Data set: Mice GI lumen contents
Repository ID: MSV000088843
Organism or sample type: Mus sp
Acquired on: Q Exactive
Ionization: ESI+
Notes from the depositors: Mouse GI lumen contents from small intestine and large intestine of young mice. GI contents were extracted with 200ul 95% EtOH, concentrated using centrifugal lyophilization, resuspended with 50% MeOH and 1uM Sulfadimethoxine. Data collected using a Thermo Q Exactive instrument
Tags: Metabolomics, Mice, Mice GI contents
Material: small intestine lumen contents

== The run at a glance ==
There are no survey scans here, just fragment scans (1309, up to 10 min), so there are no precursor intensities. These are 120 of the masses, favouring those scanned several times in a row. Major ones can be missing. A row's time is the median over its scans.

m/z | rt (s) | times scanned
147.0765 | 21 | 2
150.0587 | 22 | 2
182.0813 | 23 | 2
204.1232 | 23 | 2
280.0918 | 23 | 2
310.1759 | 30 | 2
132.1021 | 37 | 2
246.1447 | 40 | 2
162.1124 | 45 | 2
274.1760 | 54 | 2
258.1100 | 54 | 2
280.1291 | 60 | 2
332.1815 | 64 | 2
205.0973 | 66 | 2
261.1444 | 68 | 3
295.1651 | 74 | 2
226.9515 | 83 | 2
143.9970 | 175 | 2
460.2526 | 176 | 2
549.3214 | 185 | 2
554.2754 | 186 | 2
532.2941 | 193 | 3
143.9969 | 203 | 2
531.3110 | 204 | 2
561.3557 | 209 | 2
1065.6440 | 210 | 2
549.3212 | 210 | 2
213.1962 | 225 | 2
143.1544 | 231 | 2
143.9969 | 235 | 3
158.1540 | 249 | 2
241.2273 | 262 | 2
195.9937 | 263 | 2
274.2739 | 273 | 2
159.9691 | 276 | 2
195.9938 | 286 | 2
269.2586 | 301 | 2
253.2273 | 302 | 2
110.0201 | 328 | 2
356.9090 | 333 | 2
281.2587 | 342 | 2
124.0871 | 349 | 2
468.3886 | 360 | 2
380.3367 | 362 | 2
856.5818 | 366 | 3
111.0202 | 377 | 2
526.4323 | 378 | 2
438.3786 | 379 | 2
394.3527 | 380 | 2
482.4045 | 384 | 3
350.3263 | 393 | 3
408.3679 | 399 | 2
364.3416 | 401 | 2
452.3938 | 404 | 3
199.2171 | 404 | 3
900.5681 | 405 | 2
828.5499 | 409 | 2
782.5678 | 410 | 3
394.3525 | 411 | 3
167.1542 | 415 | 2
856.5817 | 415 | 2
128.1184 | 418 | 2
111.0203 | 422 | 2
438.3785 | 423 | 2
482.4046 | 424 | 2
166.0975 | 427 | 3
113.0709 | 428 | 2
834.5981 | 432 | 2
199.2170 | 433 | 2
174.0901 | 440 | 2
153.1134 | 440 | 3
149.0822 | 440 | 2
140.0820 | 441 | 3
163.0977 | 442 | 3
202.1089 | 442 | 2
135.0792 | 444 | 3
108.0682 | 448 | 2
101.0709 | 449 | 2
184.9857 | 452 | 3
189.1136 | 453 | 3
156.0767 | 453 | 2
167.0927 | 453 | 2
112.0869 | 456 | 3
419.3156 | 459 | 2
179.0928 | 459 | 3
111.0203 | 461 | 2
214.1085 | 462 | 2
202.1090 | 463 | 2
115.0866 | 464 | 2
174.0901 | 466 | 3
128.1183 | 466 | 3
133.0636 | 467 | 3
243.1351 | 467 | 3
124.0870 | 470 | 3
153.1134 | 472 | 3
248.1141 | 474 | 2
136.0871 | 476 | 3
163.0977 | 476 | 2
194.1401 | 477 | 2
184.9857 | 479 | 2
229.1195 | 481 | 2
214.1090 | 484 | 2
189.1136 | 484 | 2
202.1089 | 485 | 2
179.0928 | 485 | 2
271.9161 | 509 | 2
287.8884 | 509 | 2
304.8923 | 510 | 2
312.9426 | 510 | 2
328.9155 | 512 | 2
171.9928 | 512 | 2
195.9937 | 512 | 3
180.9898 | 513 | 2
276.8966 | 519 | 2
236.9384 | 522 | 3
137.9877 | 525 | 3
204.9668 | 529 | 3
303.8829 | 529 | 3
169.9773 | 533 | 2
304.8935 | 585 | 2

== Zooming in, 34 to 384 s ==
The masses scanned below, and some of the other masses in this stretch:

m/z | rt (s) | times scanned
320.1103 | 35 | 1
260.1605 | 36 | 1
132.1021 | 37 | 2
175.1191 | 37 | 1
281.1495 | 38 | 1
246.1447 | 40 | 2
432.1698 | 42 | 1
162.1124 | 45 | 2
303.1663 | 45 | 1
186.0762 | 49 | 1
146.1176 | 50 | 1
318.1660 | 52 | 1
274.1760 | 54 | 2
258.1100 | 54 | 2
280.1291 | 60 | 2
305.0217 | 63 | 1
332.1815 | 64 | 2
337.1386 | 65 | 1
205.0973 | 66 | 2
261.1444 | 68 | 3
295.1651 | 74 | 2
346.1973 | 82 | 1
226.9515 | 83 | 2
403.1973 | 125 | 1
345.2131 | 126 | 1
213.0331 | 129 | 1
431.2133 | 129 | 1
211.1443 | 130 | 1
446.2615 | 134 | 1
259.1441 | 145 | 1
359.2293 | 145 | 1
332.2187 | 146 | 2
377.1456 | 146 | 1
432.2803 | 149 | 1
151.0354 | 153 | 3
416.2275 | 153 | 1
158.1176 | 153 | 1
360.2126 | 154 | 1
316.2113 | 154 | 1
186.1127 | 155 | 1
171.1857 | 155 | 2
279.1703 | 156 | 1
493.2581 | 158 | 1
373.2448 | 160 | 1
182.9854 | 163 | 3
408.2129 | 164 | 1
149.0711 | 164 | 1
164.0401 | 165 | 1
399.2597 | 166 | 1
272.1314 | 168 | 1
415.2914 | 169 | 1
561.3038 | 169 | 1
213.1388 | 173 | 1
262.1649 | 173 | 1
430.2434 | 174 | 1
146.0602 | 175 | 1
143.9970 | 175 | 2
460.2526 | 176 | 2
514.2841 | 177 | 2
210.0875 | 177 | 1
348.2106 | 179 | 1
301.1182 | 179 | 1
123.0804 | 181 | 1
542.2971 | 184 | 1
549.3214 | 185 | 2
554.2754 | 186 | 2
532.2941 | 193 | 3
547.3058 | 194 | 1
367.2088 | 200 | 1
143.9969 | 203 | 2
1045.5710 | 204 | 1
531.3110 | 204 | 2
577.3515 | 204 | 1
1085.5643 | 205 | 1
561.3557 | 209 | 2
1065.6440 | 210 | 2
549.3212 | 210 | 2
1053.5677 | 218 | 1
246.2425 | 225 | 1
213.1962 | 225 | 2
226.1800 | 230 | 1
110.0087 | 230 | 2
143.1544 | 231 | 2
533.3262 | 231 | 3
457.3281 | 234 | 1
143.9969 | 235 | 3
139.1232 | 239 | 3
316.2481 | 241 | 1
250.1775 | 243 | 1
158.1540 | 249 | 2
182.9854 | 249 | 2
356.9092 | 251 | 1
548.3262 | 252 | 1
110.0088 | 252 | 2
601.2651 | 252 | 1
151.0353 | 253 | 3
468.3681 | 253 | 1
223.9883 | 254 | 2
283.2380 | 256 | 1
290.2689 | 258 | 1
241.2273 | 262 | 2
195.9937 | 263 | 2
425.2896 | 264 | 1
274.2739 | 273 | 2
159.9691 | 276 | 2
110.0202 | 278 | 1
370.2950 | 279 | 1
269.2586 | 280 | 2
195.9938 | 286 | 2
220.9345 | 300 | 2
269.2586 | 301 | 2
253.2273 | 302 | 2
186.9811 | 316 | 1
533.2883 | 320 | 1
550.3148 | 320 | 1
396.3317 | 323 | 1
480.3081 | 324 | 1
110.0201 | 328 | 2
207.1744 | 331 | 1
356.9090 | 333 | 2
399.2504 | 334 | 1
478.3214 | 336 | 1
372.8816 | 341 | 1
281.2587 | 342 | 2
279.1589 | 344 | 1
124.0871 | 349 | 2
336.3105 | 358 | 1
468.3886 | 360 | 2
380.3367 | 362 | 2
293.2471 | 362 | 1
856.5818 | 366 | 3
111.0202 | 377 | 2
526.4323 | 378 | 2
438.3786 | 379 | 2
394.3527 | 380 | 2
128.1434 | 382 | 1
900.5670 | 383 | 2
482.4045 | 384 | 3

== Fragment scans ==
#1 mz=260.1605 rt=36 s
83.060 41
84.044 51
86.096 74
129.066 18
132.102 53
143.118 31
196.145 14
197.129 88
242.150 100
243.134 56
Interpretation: Peaks explained: 242.150 C11H20N3O3+, 197.129 C10H17N2O2+. C11H22N3O4+; most likely C11H21N3O4 as [M+H]+. No structure assigned.
Ranked candidates for C11H21N3O4 [M+H]+:
- Gln-Ile, CCC(C)C(NC(=O)C(N)CCC(N)=O)C(=O)O, p=10%
- Gln-Leu, CC(C)CC(NC(=O)C(N)CCC(N)=O)C(=O)O, p=6%
- none of these, p=84%

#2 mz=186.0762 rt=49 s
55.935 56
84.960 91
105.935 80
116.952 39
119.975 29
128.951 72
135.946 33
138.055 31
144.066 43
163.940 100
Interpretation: Precursor loses C2H2O to 144.066. Composition C8H12NO4+; not identified further. Another ion of the same compound would help confirm this. Much of the strong signal is not assigned to this ion.

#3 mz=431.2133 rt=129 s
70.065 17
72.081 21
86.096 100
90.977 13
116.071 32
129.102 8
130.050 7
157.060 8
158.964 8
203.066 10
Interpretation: C18H31N4O8+; most likely C18H30N4O8 as [M+H]+. No structure assigned.
Ranked candidates for C18H30N4O8 [M+H]+:
- CC(C)CC(NC(=O)C(CC(=O)O)NC(=O)C(N)CO)C(=O)N1CCCC1C(=O)O (in silico), p=7%
- CCC(C)C(NC(=O)C(CC(=O)O)NC(=O)C(N)CO)C(=O)N1CCCC1C(=O)O (in silico), p=5%
- none of these, p=88%

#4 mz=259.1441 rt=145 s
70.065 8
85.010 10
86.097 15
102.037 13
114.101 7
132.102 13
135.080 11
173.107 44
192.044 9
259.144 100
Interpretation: C15H19N2O2+; most likely C15H18N2O2 as [M+H]+. No structure assigned.

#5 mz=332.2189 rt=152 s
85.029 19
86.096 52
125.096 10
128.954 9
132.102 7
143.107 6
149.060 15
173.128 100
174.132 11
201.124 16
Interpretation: Fragment formulas: 173.128 C8H17N2O2+, 86.096 C5H12N+. C15H30N3O5+; most likely C15H29N3O5 as [M+H]+. No structure assigned.
Ranked candidates for C15H29N3O5 [M+H]+:
- Ser-Ile-Ile, CCC(C)C(NC(=O)C(NC(=O)C(N)CO)C(C)CC)C(=O)O, p=16%
- Ser-Ile-Leu, CCC(C)C(NC(=O)C(N)CO)C(=O)NC(CC(C)C)C(=O)O, p=10%
- Ser-Leu-Leu, CC(C)CC(NC(=O)C(CC(C)C)NC(=O)C(N)CO)C(=O)O, p=4%
- Ser-Leu-Ile, CCC(C)C(NC(=O)C(CC(C)C)NC(=O)C(N)CO)C(=O)O, p=4%
- none of these, p=66%

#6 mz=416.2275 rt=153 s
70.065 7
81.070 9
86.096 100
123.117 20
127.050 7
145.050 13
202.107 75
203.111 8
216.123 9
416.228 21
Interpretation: C20H34NO8+; most likely C20H33NO8 as [M+H]+. No structure assigned. A better scan would help confirm this.

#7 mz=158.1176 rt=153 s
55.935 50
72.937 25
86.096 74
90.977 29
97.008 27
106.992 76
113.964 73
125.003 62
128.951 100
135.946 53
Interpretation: Composition C8H16NO2+; not identified further. A better scan would help confirm this. Much of the strong signal is not assigned to this ion.

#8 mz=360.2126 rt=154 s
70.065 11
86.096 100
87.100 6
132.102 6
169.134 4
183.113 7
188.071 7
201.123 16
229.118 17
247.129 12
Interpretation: Peaks explained: 247.129 C10H19N2O5+, 229.118 C10H17N2O4+, 201.123 C9H17N2O3+, 183.113 C9H15N2O2+, 86.096 C5H12N+, 70.065 C4H8N+. C16H30N3O6+; most likely C16H29N3O6 as [M+H]+. No structure assigned.
Ranked candidates for C16H29N3O6 [M+H]+:
- Ile-Asp-Ile, CCC(C)C(N)C(=O)NC(CC(=O)O)C(=O)NC(C(=O)O)C(C)CC, p=13%
- Leu-Asp-Ile, CCC(C)C(NC(=O)C(CC(=O)O)NC(=O)C(N)CC(C)C)C(=O)O, p=8%
- Ile-Asp-Leu, CCC(C)C(N)C(=O)NC(CC(=O)O)C(=O)NC(CC(C)C)C(=O)O, p=6%
- Leu-Asp-Leu, CC(C)CC(N)C(=O)NC(CC(=O)O)C(=O)NC(CC(C)C)C(=O)O, p=6%
- none of these, p=67%

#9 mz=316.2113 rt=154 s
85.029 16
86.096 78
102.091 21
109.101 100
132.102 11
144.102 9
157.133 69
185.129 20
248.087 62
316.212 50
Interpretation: A weak lead: CAR 9:1;O, C16H29NO5, [M+H]+. A better scan would help confirm this.

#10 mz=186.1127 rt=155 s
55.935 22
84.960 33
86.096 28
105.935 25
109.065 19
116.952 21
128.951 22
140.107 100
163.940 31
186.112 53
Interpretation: Precursor loses CH2O2 to 140.107. C9H16NO3+; most likely C9H15NO3 as [M+H]+. No structure assigned.

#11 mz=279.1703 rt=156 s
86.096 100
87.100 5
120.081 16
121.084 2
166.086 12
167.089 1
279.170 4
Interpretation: Tentatively H-Leu-Phe-OH, CC(C)CC(N)C(=O)NC(Cc1ccccc1)C(=O)O or a related isomer (C15H22N2O3, [M+H]+).

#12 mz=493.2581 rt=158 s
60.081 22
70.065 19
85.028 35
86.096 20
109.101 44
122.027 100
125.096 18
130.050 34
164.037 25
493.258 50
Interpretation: By mass alone: 130.050 C5H8NO3+, 109.101 C8H13+, 86.096 C5H12N+, 85.028 C4H5O2+, 60.081 C3H10N+. Commonly read as 86.096 (leucine or isoleucine immonium), 85.028 (the acylcarnitine marker), though other structures fit. Tentative formulas, best first: C22H41N2O8S+ 0.17. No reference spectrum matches.

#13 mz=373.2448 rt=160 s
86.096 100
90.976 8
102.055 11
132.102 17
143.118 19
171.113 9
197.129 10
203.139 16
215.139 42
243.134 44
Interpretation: C17H33N4O5+; most likely C17H32N4O5 as [M+H]+. No structure assigned. A better scan would help confirm this.

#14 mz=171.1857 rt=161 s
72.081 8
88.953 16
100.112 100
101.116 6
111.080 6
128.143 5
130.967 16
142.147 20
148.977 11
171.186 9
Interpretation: Assigned ions: 128.143 C8H18N+, 100.112 C6H14N+, 72.081 C4H10N+. C10H23N2+; most likely C10H22N2 as [M+H]+. No structure assigned.
Ranked candidates for C10H22N2 [M+H]+:
- N,N,N',N'-tetraethylethene-1,2-diamine, CCN(C=CN(CC)CC)CC, p=17%
- none of these, p=83%

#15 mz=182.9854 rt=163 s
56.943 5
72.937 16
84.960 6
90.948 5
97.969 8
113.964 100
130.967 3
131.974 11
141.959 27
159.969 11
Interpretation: Likely inorganic or metal-containing ion.

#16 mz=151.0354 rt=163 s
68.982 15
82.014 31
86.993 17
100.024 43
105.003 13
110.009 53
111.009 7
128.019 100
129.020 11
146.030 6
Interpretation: Likely magnesium adduct ion: MgC5H7N2O2+.

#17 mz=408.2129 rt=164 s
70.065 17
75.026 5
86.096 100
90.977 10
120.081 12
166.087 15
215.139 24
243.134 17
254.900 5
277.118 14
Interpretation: Fragments: 277.118 C14H17N2O4+, 243.134 C11H19N2O4+, 215.139 C10H19N2O3+, 166.087 C9H12NO2+, 86.096 C5H12N+, 70.065 C4H8N+. Tentatively Ile-Glu-Phe, CCC(C)C(N)C(=O)NC(CCC(=O)O)C(=O)NC(Cc1ccccc1)C(=O)O or a related isomer (C20H29N3O6, [M+H]+).
Ranked candidates for C20H29N3O6 [M+H]+:
- Ile-Glu-Phe, CCC(C)C(N)C(=O)NC(CCC(=O)O)C(=O)NC(Cc1ccccc1)C(=O)O, p=34%
- Leu-Glu-Phe, CC(C)CC(N)C(=O)NC(CCC(=O)O)C(=O)NC(Cc1ccccc1)C(=O)O, p=9%
- Glu-Ile-Phe, CCC(C)C(NC(=O)C(N)CCC(=O)O)C(=O)NC(Cc1ccccc1)C(=O)O, p=4%
- none of these, p=53%

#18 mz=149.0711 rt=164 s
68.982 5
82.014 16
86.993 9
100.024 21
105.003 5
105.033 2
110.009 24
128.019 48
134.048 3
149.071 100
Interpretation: Best ion formula, uncertain: C8H9N2O+. The call may need more than this one scan. Much of the strong signal is not assigned to this ion.

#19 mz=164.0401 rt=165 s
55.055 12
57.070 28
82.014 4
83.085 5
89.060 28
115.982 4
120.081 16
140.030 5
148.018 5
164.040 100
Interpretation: No confident formula. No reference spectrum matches.

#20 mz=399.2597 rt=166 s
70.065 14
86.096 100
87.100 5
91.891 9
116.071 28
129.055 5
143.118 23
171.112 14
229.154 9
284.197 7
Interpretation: Tentatively Ile-Gly-Leu-Pro, CCC(C)C(N)C(=O)NCC(=O)NC(CC(C)C)C(=O)N1CCCC1C(=O)O or a related isomer (C19H34N4O5, [M+H]+).

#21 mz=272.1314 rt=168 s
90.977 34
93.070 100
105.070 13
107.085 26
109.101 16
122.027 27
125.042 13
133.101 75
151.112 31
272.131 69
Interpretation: Best ion formula, uncertain: C13H22NO3S+.

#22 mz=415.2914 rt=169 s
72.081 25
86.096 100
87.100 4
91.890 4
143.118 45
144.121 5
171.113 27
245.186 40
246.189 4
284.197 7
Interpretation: Peaks explained: 284.197 C14H26N3O3+, 245.186 C12H25N2O3+, 171.113 C8H15N2O2+, 143.118 C7H15N2O+, 86.096 C5H12N+, 72.081 C4H10N+. Tentatively CC(C)CC(NC(=O)C(CC(C)C)NC(=O)C(NC(=O)C(C)N)C(C)C)C(=O)O or a related isomer (C20H38N4O5, [M+H]+). Likely class: Polypeptides.

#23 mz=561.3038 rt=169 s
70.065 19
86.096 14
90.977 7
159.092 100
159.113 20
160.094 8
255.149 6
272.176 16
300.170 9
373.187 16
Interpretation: By mass alone: 159.113 C7H15N2O2+, 159.092 C10H11N2+, 86.096 C5H12N+, 70.065 C4H8N+. Commonly read as 159.092 (tryptophan immonium), 70.065 (proline immonium), though other structures fit. No confident formula. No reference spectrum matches.

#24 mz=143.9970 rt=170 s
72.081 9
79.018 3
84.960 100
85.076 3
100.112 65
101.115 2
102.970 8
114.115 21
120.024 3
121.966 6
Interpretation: Likely inorganic or metal-containing ion. A better scan would help confirm this.

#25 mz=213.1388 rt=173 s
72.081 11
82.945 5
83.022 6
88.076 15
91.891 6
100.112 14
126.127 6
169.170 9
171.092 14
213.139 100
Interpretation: Precursor loses C3H6 to 171.092. Best ion formula, uncertain: C14H17N2+. A better scan would help confirm this.

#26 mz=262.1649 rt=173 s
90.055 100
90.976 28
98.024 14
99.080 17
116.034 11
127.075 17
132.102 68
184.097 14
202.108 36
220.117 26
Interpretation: Precursor loses C3H6 to 220.117. Fragments: 132.102 C6H14NO2+, 90.055 C3H8NO2+. [M+H]+ of C12H23NO5; best candidate, uncertain: CC(C)OC(=O)CCNC(=O)C(O)C(C)(C)CO.
Ranked candidates for C12H23NO5 [M+H]+:
- CC(C)OC(=O)CCNC(=O)C(O)C(C)(C)CO, p=54%
- CCCOC(=O)CCNC(=O)C(O)C(C)(C)CO, p=5%
- none of these, p=41%

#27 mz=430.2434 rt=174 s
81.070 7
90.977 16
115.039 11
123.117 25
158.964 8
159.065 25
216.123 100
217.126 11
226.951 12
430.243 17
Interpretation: [M+H]+ of C21H35NO8, probably COC(=O)CCC(=O)OCCN1C(C)(C)CC(OC(=O)CCC(=O)OC)CC1(C)C.
Ranked candidates for C21H35NO8 [M+H]+:
- COC(=O)CCC(=O)OCCN1C(C)(C)CC(OC(=O)CCC(=O)OC)CC1(C)C, p=76%
- none of these, p=24%

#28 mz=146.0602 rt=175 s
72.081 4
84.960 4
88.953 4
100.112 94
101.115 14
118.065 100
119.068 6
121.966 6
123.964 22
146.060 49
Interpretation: Precursor loses CO to 118.065. Composition C9H8NO+; not identified further.

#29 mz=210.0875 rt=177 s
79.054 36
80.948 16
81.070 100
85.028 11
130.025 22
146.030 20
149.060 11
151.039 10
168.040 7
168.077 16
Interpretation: Precursor loses C2H2O to 168.077. By mass alone: 168.077 C7H10N3O2+, 168.040 C6H6N3O3+, 85.028 C4H5O2+, 81.070 C6H9+, 79.054 C6H7+. Tentative formulas, best first: C9H12N3O3+ 0.80. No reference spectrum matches.

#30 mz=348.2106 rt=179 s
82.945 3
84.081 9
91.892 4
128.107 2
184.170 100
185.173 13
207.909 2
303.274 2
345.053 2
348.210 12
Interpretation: By mass alone: 84.081 C5H10N+. Tentative formulas, best first: C19H30N3OS+ 0.14. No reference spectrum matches.

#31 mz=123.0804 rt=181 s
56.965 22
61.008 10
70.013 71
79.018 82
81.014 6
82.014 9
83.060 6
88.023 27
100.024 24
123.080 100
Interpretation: C8H11O+; most likely C8H10O as [M+H]+. No structure assigned.

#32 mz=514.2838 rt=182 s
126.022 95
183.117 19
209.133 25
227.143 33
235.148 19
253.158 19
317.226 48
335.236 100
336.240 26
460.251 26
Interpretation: Assigned product ions: 335.236 C24H31O+, 317.226 C24H29+, 126.022 C2H8NO3S+. Tentatively 7-oxo-taurodeoxycholate, CC(CCC(=O)NCCS(=O)(=O)O)C1CCC2C3C(=O)CC4CC(O)CCC4(C)C3CC(O)C12C or a related isomer (C26H43NO7S, [M+H]+).
Ranked candidates for C26H43NO7S [M+H]+:
- 7-oxo-taurodeoxycholate, CC(CCC(=O)NCCS(=O)(=O)O)C1CCC2C3C(=O)CC4CC(O)CCC4(C)C3CC(O)C12C, p=47%
- none of these, p=53%

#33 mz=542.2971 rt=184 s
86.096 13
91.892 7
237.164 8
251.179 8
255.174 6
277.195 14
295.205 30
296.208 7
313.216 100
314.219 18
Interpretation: By mass alone: 86.096 C5H12N+. No confident formula. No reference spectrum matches.

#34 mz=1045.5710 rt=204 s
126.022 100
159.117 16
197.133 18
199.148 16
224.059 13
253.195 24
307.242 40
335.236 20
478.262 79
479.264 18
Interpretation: Best ion formula, uncertain: C52H89N2O15S2+. Another ion of the same compound would help confirm this.

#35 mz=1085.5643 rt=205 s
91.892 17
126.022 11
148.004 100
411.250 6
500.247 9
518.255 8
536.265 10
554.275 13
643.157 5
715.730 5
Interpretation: Composition C52H90N2NaO16S2+; not identified further. A better scan would help confirm this.

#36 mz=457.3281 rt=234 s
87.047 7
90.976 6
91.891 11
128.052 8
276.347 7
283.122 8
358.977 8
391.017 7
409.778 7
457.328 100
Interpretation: Composition C27H46NaO4+; not identified further. Another ion of the same compound would help confirm this.

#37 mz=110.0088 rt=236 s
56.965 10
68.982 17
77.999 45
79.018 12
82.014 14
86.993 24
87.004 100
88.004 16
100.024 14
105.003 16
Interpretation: Likely magnesium adduct ion: MgC3H4NO2+.

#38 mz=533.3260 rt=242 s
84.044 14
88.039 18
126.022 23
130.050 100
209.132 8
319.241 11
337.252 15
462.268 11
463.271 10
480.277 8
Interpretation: Assigned ions: 130.050 C5H8NO3+, 126.022 C2H8NO3S+. Best ion formula, uncertain: C26H49N2O7S+.

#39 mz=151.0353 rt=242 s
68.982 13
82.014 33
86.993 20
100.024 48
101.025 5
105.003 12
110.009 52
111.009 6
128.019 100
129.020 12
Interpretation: Likely magnesium adduct ion: MgC5H7N2O2+.

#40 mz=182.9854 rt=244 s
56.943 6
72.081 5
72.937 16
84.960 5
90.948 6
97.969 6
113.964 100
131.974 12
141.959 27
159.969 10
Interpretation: Likely inorganic or metal-containing ion.

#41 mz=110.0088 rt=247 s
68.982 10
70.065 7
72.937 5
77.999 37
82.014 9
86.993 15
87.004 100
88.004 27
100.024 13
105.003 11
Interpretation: Likely magnesium adduct ion: MgC3H4NO2+.

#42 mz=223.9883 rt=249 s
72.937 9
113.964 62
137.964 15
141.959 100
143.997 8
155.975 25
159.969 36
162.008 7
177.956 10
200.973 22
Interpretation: Likely inorganic or metal-containing ion.

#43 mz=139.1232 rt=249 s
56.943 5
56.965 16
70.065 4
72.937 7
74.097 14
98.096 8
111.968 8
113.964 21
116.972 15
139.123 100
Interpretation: Best ion formula, uncertain: C8H15N2+. The call may need more than this one scan.

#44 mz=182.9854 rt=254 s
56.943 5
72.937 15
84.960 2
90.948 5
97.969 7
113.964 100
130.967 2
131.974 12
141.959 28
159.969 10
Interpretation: Likely inorganic or metal-containing ion.

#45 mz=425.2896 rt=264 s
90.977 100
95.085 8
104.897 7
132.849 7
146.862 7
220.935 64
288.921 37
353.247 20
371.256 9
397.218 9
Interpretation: Composition C24H41O6+; not identified further. A better scan would help confirm this. Much of the strong signal is not assigned to this ion.

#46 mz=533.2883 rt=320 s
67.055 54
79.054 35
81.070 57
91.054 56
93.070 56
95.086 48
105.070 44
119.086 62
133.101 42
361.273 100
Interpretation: A weak lead: LPG 20:4, C26H45O9P, [M+H]+.

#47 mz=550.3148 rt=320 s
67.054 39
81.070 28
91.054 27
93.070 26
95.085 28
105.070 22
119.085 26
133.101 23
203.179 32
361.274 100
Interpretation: Appears at about the same time as scan 46, and the two masses fit one molecule, C26H45O9P, as [M+H]+ there and [M+NH4]+ here. The ion is then C26H49NO9P+.

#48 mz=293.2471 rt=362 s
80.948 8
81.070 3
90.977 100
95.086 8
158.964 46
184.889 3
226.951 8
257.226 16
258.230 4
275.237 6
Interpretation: Precursor loses 2 H2O to 257.226. By mass alone: 95.086 C7H11+. No confident formula. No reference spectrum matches.

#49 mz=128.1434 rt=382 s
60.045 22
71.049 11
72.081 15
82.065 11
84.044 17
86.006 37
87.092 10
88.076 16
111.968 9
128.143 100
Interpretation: Precursor loses C4H8 to 72.081. Composition C8H18N+; not identified further. A better scan would help confirm this. Much of the strong signal is not assigned to this ion.

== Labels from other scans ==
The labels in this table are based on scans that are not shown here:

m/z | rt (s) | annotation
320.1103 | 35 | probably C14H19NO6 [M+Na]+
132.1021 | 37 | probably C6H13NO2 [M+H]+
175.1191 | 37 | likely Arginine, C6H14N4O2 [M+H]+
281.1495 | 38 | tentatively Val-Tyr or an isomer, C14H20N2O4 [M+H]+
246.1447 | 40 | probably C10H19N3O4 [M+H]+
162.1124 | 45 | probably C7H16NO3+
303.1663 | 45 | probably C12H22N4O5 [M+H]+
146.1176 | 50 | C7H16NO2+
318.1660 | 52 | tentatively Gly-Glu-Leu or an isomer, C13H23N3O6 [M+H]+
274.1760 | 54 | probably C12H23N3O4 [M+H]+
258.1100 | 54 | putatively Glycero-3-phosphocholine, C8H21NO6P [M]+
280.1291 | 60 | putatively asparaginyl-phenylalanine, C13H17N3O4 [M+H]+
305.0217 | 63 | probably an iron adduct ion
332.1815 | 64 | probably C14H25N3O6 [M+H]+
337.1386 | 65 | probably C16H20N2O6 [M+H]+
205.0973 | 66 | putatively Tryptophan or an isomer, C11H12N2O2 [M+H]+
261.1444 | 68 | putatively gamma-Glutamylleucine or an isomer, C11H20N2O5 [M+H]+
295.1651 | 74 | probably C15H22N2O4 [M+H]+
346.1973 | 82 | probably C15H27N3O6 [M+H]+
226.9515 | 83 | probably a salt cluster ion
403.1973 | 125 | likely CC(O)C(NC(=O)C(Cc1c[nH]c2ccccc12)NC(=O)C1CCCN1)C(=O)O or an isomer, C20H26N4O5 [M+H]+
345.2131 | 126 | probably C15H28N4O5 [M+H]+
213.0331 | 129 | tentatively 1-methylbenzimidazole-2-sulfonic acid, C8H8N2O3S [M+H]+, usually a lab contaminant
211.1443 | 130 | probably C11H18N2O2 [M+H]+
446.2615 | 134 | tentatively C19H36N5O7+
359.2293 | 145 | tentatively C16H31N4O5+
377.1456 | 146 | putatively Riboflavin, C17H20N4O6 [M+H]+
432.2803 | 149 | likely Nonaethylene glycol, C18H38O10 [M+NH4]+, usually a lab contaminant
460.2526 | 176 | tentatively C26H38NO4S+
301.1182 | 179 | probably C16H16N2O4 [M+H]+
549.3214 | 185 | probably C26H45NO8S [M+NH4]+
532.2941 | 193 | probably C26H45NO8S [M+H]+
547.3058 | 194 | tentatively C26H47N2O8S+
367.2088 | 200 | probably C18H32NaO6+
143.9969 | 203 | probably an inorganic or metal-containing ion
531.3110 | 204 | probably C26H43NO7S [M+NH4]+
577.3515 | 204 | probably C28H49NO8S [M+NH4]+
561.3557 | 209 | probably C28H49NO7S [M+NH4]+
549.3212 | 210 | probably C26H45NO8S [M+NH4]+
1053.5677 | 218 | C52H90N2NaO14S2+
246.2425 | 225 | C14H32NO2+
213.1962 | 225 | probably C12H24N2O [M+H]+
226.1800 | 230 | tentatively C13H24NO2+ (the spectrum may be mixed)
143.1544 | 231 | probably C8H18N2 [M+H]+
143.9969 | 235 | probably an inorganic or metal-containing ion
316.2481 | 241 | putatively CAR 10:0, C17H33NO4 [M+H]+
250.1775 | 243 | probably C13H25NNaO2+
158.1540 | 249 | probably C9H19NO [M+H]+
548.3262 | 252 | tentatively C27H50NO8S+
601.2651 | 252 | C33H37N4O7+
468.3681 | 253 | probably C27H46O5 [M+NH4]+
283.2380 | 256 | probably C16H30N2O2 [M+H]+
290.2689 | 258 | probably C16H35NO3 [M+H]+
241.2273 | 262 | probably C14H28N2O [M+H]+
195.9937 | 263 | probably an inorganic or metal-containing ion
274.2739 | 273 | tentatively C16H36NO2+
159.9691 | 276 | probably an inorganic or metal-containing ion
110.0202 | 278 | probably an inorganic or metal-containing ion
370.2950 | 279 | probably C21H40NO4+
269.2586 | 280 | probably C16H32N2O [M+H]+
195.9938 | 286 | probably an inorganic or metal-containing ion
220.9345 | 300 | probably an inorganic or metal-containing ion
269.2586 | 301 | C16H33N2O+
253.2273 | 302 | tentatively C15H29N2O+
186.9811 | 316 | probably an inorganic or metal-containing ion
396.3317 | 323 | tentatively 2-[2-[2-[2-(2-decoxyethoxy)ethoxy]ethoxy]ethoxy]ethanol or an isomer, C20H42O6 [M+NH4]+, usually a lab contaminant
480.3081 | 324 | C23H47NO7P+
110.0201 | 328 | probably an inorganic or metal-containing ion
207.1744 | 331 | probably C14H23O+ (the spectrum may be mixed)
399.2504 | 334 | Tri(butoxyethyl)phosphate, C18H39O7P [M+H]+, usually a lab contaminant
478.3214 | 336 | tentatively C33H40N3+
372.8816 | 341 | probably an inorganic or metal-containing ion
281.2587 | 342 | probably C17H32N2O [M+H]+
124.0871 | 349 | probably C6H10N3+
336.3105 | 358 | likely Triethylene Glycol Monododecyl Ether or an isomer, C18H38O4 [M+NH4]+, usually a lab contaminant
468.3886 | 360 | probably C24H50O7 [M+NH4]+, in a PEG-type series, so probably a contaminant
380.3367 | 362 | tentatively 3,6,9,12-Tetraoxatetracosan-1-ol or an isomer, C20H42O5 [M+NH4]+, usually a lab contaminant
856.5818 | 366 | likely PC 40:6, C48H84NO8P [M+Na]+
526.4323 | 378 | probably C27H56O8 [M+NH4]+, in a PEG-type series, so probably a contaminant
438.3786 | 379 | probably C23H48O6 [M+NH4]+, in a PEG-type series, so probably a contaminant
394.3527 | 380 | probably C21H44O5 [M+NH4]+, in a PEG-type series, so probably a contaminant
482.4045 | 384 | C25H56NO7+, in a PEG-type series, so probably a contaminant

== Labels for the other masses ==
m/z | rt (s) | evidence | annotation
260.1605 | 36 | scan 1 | probably C11H21N3O4 [M+H]+
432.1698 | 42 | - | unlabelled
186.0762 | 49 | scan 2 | probably C8H12NO4+ (the spectrum may be mixed)
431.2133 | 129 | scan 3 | probably C18H30N4O8 [M+H]+
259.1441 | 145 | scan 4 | probably C15H18N2O2 [M+H]+
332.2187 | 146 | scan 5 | probably C15H29N3O5 [M+H]+
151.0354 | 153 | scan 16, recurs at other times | probably a magnesium adduct ion (perhaps background, or a peak's tail)
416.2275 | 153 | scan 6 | probably C20H33NO8 [M+H]+
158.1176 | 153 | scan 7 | probably C8H16NO2+ (the spectrum may be mixed)
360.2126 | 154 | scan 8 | probably C16H29N3O6 [M+H]+
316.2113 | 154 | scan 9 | tentatively CAR 9:1;O, C16H29NO5 [M+H]+
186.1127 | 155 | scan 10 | probably C9H15NO3 [M+H]+
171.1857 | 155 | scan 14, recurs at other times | probably C10H22N2 [M+H]+ (perhaps background, or a peak's tail)
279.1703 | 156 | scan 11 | tentatively H-Leu-Phe-OH or an isomer, C15H22N2O3 [M+H]+
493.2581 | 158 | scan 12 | unlabelled
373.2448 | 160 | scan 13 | probably C17H32N4O5 [M+H]+
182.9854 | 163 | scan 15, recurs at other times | probably an inorganic or metal-containing ion (perhaps background, or a peak's tail)
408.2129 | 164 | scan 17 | tentatively Ile-Glu-Phe or an isomer, C20H29N3O6 [M+H]+
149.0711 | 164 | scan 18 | tentatively C8H9N2O+ (the spectrum may be mixed)
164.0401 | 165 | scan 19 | unlabelled
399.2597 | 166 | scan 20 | tentatively Ile-Gly-Leu-Pro or an isomer, C19H34N4O5 [M+H]+
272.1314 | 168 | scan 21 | tentatively C13H22NO3S+
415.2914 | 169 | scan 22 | tentatively CC(C)CC(NC(=O)C(CC(C)C)NC(=O)C(NC(=O)C(C)N)C(C)C)C(=O)O or an isomer, C20H38N4O5 [M+H]+
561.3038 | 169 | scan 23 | unlabelled
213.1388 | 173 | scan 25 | tentatively C14H17N2+
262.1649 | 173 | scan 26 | tentatively CC(C)OC(=O)CCNC(=O)C(O)C(C)(C)CO, C12H23NO5 [M+H]+
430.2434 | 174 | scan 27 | likely COC(=O)CCC(=O)OCCN1C(C)(C)CC(OC(=O)CCC(=O)OC)CC1(C)C, C21H35NO8 [M+H]+, usually a lab contaminant
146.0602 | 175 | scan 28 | probably C9H8NO+
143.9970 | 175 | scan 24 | probably an inorganic or metal-containing ion
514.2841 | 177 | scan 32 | tentatively 7-oxo-taurodeoxycholate or an isomer, C26H43NO7S [M+H]+
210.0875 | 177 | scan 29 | unlabelled
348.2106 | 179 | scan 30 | unlabelled
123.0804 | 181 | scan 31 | probably C8H10O [M+H]+
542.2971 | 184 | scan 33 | unlabelled
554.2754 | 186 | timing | probably [M+Na]+ of the molecule that gives 549.3214 (C26H45NO8S)
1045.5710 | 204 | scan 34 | tentatively C52H89N2O15S2+
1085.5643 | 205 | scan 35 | probably C52H90N2NaO16S2+
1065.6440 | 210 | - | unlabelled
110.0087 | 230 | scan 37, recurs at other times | probably a magnesium adduct ion (perhaps background, or a peak's tail)
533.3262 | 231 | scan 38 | tentatively C26H49N2O7S+
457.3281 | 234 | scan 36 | probably C27H46NaO4+
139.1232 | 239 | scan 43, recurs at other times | tentatively C8H15N2+ (perhaps background, or a peak's tail)
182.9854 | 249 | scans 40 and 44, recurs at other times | probably an inorganic or metal-containing ion (perhaps background, or a peak's tail)
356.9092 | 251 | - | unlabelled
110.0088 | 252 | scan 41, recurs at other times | probably a magnesium adduct ion (perhaps background, or a peak's tail)
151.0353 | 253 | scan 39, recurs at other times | probably a magnesium adduct ion (perhaps background, or a peak's tail)
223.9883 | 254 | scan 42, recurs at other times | probably an inorganic or metal-containing ion (perhaps background, or a peak's tail)
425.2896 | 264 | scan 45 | probably C24H41O6+ (the spectrum may be mixed)
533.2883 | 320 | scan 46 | tentatively LPG 20:4, C26H45O9P [M+H]+
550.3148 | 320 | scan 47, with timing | probably [M+NH4]+ of the molecule that gives 533.2883 (tentatively LPG 20:4)
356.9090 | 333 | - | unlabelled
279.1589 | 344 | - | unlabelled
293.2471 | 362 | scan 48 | unlabelled
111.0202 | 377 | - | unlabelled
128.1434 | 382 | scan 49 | probably C8H18N+ (the spectrum may be mixed)
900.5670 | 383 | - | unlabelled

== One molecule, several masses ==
- At 185 s, 2 masses probably come from one molecule, C26H45NO8S: 549.3214 [M+NH4]+ and 554.2754 [M+Na]+.
- At 320 s, 2 masses probably come from one molecule, tentatively LPG 20:4 (C26H45O9P): 533.2883 [M+H]+ and 550.3148 [M+NH4]+.